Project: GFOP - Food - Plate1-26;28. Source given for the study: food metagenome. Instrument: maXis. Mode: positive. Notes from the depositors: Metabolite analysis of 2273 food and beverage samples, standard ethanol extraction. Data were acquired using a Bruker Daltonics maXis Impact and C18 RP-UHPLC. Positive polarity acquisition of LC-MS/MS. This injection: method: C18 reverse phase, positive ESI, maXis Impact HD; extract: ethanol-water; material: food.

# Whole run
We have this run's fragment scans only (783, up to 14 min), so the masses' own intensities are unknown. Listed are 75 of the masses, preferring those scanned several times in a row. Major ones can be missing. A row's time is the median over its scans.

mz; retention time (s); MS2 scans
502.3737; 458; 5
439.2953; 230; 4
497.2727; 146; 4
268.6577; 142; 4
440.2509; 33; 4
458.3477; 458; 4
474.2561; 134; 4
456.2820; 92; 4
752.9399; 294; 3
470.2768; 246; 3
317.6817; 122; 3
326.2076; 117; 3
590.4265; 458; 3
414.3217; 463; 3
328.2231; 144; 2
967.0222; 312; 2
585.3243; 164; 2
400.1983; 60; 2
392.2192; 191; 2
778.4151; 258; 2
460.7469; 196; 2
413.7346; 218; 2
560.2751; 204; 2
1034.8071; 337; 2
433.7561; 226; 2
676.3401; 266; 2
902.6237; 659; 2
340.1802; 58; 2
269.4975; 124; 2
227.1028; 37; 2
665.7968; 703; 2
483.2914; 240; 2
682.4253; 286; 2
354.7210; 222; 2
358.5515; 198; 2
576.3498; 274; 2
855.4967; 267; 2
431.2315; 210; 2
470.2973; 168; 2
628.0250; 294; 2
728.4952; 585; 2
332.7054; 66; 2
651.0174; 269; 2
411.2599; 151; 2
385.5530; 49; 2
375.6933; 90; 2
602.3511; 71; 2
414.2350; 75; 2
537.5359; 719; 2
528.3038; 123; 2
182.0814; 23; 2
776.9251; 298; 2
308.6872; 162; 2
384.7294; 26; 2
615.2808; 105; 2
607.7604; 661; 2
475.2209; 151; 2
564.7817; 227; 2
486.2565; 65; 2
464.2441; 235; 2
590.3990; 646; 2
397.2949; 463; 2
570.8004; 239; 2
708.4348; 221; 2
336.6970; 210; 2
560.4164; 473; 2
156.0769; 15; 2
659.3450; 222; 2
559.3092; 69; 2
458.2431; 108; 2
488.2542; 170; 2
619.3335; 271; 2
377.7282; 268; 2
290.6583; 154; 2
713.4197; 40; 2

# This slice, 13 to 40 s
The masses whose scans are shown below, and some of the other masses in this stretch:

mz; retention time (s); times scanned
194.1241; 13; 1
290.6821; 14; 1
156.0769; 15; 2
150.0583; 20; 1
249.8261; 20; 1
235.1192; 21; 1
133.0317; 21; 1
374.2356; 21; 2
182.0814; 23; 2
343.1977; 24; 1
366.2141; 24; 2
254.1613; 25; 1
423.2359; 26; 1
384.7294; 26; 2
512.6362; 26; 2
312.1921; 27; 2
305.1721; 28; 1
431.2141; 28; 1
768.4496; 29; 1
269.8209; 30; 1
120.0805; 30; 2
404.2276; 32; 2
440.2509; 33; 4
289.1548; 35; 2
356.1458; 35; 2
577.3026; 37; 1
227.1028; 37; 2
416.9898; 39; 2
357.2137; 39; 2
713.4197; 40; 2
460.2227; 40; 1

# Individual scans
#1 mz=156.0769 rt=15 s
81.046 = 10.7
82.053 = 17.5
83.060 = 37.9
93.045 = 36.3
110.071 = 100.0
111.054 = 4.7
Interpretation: histidine, C6H9N3O2, [M+H]+, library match (level 2). SMILES C(c1cnc[nH]1)C(N)C(=O)O.
Fragment ions: 83.060 = C4H7N2+ (*Cc1cnc[nH]1); 93.045 = C5H5N2+ (loss of CH5NO2); 110.071 = C5H8N3+ histidine immonium

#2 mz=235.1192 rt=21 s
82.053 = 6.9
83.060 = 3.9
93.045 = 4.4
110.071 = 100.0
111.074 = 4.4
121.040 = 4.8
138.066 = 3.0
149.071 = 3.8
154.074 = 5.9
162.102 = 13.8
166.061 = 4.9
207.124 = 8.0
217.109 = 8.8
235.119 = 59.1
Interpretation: [M+H]+ of Cyclo(his-pro) (C11H14N4O2); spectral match. N12CCCC1C(=O)NC(Cc1cnc[nH]1)C2=O. Compound class: Carboxylic acids and derivatives.
Fragment ions: 83.060 = C4H7N2+; 93.045 = C5H5N2+; 110.071 = C5H8N3+; 121.040 = C6H5N2O+; 138.066 = C6H8N3O+ (loss of C5H7NO); 149.071 = C8H9N2O+ (loss of C3H6N2O); 162.102 = C9H12N3+ (loss of C2H3NO2); 166.061 = C7H8N3O2+ (loss of C4H7N); 207.124 = C10H15N4O+ (loss of CO); 217.109 = C11H13N4O+ (loss of H2O); 235.119 = C11H15N4O2+ precursor

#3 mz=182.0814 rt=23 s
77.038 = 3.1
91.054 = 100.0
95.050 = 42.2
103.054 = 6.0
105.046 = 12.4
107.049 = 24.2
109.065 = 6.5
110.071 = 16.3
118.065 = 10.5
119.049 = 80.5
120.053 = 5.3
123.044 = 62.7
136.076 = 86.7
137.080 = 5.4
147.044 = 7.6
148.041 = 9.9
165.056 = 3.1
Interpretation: [M+H]+ of Tyrosine (C9H11NO3); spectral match. NC(Cc1ccc(O)cc1)C(=O)O. Class: Carboxylic acids and derivatives.
Fragment ions: 77.038 = C6H5+ phenyl; 91.054 = C7H7+ benzyl/tropylium; 95.050 = C6H7O+ (*c1ccc(O)cc1); 103.054 = C8H7+ (loss of CH5NO3); 107.049 = C7H7O+ hydroxybenzyl; 109.065 = C7H9O+ (*Cc1ccc(O)cc1); 118.065 = C8H8N+ (loss of CH2O2 + H2O); 119.049 = C8H7O+ (loss of CH5NO2); 123.044 = C7H7O2+ (loss of C2H5NO); 136.076 = C8H10NO+ tyrosine immonium; 147.044 = C9H7O2+ (loss of H2O + NH3)

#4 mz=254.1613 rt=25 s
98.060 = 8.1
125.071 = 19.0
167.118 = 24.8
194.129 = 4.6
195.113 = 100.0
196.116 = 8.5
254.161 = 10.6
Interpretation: Composition C11H20N5O2+; not identified further. Likely class: Carboxylic acids and derivatives.
Fragment ions: 98.060 = C5H8NO+; 125.071 = C6H9N2O+; 167.118 = C9H15N2O+ (loss of C2H5N3O); 194.129 = C10H16N3O+ (loss of CH4N2O); 195.113 = C10H15N2O2+ (loss of CH5N3); 254.161 = C11H20N5O2+ precursor

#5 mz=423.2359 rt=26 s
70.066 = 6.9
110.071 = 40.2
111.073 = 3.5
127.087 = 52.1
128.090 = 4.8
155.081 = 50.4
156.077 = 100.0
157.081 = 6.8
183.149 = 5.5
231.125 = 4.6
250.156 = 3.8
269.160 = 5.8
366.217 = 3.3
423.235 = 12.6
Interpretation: C19H31N6O5+; most likely C19H30N6O5 as [M+H]+. No structure assigned.
Possible structures for C19H30N6O5 [M+H]+ (probability): 0.19 CC(C)CC(NC(=O)C1CCCN1C(=O)CN)C(=O)NC(Cc1cnc[nH]1)C(=O)O (in silico); 0.03 CCC(C)C(NC(=O)C1CCCN1C(=O)CN)C(=O)NC(Cc1cnc[nH]1)C(=O)O (in silico); 0.78 not listed
Fragment ions: 110.071 = C5H8N3+; 127.087 = C6H11N2O+; 155.081 = C7H11N2O2+; 156.077 = C6H10N3O2+; 183.149 = C10H19N2O+; 269.160 = C12H21N4O3+; 423.235 = C19H31N6O5+ precursor

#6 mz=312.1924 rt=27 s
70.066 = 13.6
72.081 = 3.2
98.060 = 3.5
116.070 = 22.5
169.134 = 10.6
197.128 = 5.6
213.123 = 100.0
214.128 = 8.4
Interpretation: Level 3: C15H25N3O4 | [M+H]+ | Val-pro-pro or isomer | CC(C)C(N)C(=O)N1CCCC1C(=O)N1CCCC1C(=O)O. Class: Organic Polymers / Polypeptides.
Fragment ions: 70.066 = C4H8N+; 72.081 = C4H10N+; 116.070 = C5H10NO2+; 169.134 = C9H17N2O+; 197.128 = C10H17N2O2+; 213.123 = C10H17N2O3+ (loss of C5H9NO)

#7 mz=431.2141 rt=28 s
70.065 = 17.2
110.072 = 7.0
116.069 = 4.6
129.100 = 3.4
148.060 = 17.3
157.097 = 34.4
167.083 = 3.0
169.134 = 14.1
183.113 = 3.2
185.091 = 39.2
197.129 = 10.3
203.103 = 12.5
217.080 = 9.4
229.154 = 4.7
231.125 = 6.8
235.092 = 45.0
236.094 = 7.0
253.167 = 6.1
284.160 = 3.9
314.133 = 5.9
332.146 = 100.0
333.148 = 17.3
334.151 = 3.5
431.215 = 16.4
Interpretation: C18H31N4O8+; most likely C18H30N4O8 as [M+H]+. No structure assigned. Likely class: Polypeptides.
Possible structures for C18H30N4O8 [M+H]+ (probability): 0.21 CC(C)C(N)C(=O)N1CCCC1C(=O)NC(CO)C(=O)NC(CCC(=O)O)C(=O)O (in silico); 0.79 not listed
Fragment ions: 70.065 = C4H8N+; 110.072 = C5H8N3+; 148.060 = C5H10NO4+; 157.097 = C7H13N2O2+; 169.134 = C9H17N2O+; 185.091 = C8H13N2O3+; 197.129 = C10H17N2O2+; 203.103 = C8H15N2O4+; 229.154 = C11H21N2O3+; 231.125 = C12H15N4O+; 235.092 = C8H15N2O6+; 314.133 = C13H20N3O6+; 332.146 = C13H22N3O7+ (loss of C5H9NO); 431.215 = C18H31N4O8+ precursor

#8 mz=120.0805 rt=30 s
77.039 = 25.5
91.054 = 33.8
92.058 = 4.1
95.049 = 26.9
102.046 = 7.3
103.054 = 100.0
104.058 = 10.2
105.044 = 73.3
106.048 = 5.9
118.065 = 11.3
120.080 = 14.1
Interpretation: Composition C8H10N+; not identified further.
Fragment ions: 77.039 = C6H5+ (loss of C2H5N); 91.054 = C7H7+ (loss of CH3N); 103.054 = C8H7+ (loss of NH3); 120.080 = C8H10N+ precursor

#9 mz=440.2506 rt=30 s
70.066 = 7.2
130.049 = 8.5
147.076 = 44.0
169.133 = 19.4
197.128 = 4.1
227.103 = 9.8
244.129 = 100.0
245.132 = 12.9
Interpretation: C20H34N5O6+; most likely C20H33N5O6 as [M+H]+. No structure assigned. Likely class: Polypeptides.
Possible structures for C20H33N5O6 [M+H]+ (probability): 0.24 CC(C)C(NC(=O)C1CCCN1)C(=O)N1CCCC1C(=O)NC(CCC(N)=O)C(=O)O (in silico); 0.76 not listed
Fragment ions: 70.066 = C4H8N+; 130.049 = C5H8NO3+; 147.076 = C5H11N2O3+; 169.133 = C9H17N2O+; 197.128 = C10H17N2O2+; 227.103 = C10H15N2O4+; 244.129 = C10H18N3O4+

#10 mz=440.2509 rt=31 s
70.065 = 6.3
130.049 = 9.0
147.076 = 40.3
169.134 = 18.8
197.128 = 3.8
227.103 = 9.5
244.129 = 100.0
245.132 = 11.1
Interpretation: C20H34N5O6+; most likely C20H33N5O6 as [M+H]+. No structure assigned.
Possible structures for C20H33N5O6 [M+H]+ (probability): 0.24 CC(C)C(NC(=O)C1CCCN1)C(=O)N1CCCC1C(=O)NC(CCC(N)=O)C(=O)O (in silico); 0.76 not listed
Fragment ions: 70.065 = C4H8N+; 130.049 = C5H8NO3+; 147.076 = C5H11N2O3+; 169.134 = C9H17N2O+; 227.103 = C10H15N2O4+; 244.129 = C10H18N3O4+

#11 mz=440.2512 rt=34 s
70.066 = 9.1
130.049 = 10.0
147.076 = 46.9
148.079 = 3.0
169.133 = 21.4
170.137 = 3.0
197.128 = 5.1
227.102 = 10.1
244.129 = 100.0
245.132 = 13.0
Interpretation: C20H34N5O6+; most likely C20H33N5O6 as [M+H]+. No structure assigned.
Possible structures for C20H33N5O6 [M+H]+ (probability): 0.24 CC(C)C(NC(=O)C1CCCN1)C(=O)N1CCCC1C(=O)NC(CCC(N)=O)C(=O)O (in silico); 0.76 not listed
Fragment ions: 70.066 = C4H8N+; 130.049 = C5H8NO3+; 147.076 = C5H11N2O3+; 169.133 = C9H17N2O+; 197.128 = C10H17N2O2+; 227.102 = C10H15N2O4+; 244.129 = C10H18N3O4+

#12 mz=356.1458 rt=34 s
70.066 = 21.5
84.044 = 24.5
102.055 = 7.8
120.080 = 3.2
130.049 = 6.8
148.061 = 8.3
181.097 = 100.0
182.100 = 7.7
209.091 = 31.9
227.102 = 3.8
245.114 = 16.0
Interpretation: Level 3: related to the [M+H]+ ion of PyroGlu-Pro, O=C1CCC(C(=O)N2CCCC2C(=O)O)N1, with +C5H7NO3 (+129.0426 Da). 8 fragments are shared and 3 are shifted. Ion C15H22N3O7+, neutral C15H21N3O7. The link is tentative.
Fragment ions: 70.066 = C4H8N+; 84.044 = C4H6NO+; 181.097 = C9H13N2O2+; 209.091 = C10H13N2O3+; 227.102 = C10H15N2O4+; 245.114 = C10H17N2O5+

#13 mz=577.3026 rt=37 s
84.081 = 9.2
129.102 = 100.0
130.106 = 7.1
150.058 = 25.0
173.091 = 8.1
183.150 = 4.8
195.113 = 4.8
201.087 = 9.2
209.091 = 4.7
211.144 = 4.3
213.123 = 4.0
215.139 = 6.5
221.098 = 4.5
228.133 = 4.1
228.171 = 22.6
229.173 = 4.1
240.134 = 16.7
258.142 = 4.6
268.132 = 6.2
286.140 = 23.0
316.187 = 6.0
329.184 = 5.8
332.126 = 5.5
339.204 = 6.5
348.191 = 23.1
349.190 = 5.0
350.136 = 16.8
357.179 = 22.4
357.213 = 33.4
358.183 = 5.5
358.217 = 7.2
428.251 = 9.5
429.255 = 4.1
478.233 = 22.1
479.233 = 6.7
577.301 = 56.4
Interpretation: C24H45N6O8S+; most likely C24H44N6O8S as [M+H]+. No structure assigned. Likely class: Carboxylic acids and derivatives.
Possible structures for C24H44N6O8S [M+H]+ (probability): 0.15 CSCCC(NC(=O)C(C)NC(=O)C(CCC(=O)O)NC(=O)C(CCCCN)NC(=O)C(N)C(C)C)C(=O)O (in silico); 0.85 not listed
Fragment ions: 84.081 = C5H10N+; 129.102 = C6H13N2O+; 150.058 = C5H12NO2S+; 183.150 = C10H19N2O+; 195.113 = C10H15N2O2+; 201.087 = C8H13N2O4+; 209.091 = C10H13N2O3+; 211.144 = C11H19N2O2+; 215.139 = C10H19N2O3+; 228.133 = C10H18N3O3+; 228.171 = C11H22N3O2+; 240.134 = C11H18N3O3+; 286.140 = C12H20N3O5+; 316.187 = C14H26N3O5+; 329.184 = C11H29N4O5S+; 348.191 = C18H26N3O4+; 350.136 = C11H22N6O5S+•; 357.179 = C12H29N4O6S+; 357.213 = C16H29N4O5+; 428.251 = C19H34N5O6+; 478.233 = C19H36N5O7S+ (loss of C5H9NO); 479.233 = C23H35N4O5S+; 577.301 = C24H45N6O8S+ precursor

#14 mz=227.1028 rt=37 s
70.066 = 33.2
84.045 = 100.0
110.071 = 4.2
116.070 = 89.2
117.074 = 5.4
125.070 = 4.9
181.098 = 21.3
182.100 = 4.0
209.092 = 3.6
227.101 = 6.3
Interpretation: [M+H]+ of PyroGlu-Pro (C10H14N2O4); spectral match. O=C1CCC(C(=O)N2CCCC2C(=O)O)N1. Class: Organic acids and derivatives > Carboxylic acids and derivatives.
Fragment ions: 70.066 = C4H8N+ pyrrolinium (proline/pyrrolidine immonium); 84.045 = C4H6NO+ (*C1CCC(=O)N1); 116.070 = C5H10NO2+; 181.098 = C9H13N2O2+ (loss of CH2O2); 209.092 = C10H13N2O3+ (loss of H2O); 227.101 = C10H15N2O4+ precursor

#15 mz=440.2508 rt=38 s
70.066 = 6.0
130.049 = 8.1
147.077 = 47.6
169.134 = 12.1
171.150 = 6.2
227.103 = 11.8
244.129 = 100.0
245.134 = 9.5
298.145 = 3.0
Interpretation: C20H34N5O6+; most likely C20H33N5O6 as [M+H]+. No structure assigned. Likely class: Polypeptides.
Possible structures for C20H33N5O6 [M+H]+ (probability): 0.24 CC(C)C(NC(=O)C1CCCN1)C(=O)N1CCCC1C(=O)NC(CCC(N)=O)C(=O)O (in silico); 0.76 not listed
Fragment ions: 70.066 = C4H8N+; 130.049 = C5H8NO3+; 147.077 = C5H11N2O3+; 169.134 = C9H17N2O+; 171.150 = C9H19N2O+; 227.103 = C10H15N2O4+; 244.129 = C10H18N3O4+

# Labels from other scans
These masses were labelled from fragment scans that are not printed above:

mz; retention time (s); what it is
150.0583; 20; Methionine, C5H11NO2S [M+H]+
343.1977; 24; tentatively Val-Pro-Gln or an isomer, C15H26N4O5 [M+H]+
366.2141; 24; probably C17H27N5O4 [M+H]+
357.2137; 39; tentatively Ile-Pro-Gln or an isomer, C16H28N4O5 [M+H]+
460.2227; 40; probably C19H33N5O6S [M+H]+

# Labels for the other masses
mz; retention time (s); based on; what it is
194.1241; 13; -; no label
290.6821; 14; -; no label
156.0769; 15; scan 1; putatively histidine, C6H9N3O2 [M+H]+
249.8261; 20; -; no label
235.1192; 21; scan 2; putatively Cyclo(his-pro), C11H14N4O2 [M+H]+
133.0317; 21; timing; probably [M+H-NH3]+ of the molecule that gives 150.0583 (Methionine)
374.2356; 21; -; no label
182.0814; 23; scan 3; putatively Tyrosine, C9H11NO3 [M+H]+
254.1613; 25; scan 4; C11H20N5O2+
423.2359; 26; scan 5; probably C19H30N6O5 [M+H]+
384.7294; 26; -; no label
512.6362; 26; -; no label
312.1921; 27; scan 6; tentatively Val-pro-pro or an isomer, C15H25N3O4 [M+H]+
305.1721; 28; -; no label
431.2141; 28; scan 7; probably C18H30N4O8 [M+H]+
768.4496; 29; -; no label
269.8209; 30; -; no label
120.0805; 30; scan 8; C8H10N+
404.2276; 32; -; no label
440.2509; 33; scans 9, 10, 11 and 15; probably C20H33N5O6 [M+H]+
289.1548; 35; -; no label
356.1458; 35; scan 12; probably C15H21N3O7 [M+H]+
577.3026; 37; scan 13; probably C24H44N6O8S [M+H]+
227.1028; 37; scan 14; putatively PyroGlu-Pro, C10H14N2O4 [M+H]+
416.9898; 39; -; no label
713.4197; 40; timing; probably [2M+H]+ of the molecule that gives 357.2137 (tentatively Ile-Pro-Gln or an isomer)

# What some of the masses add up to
- At 20 s, 2 masses probably come from one molecule, Methionine (C5H11NO2S): 150.0583 [M+H]+ and 133.0317 [M+H-NH3]+.
- At 39 s, 2 masses probably come from one molecule, tentatively Ile-Pro-Gln or an isomer (C16H28N4O5): 357.2137 [M+H]+ and 713.4197 [2M+H]+.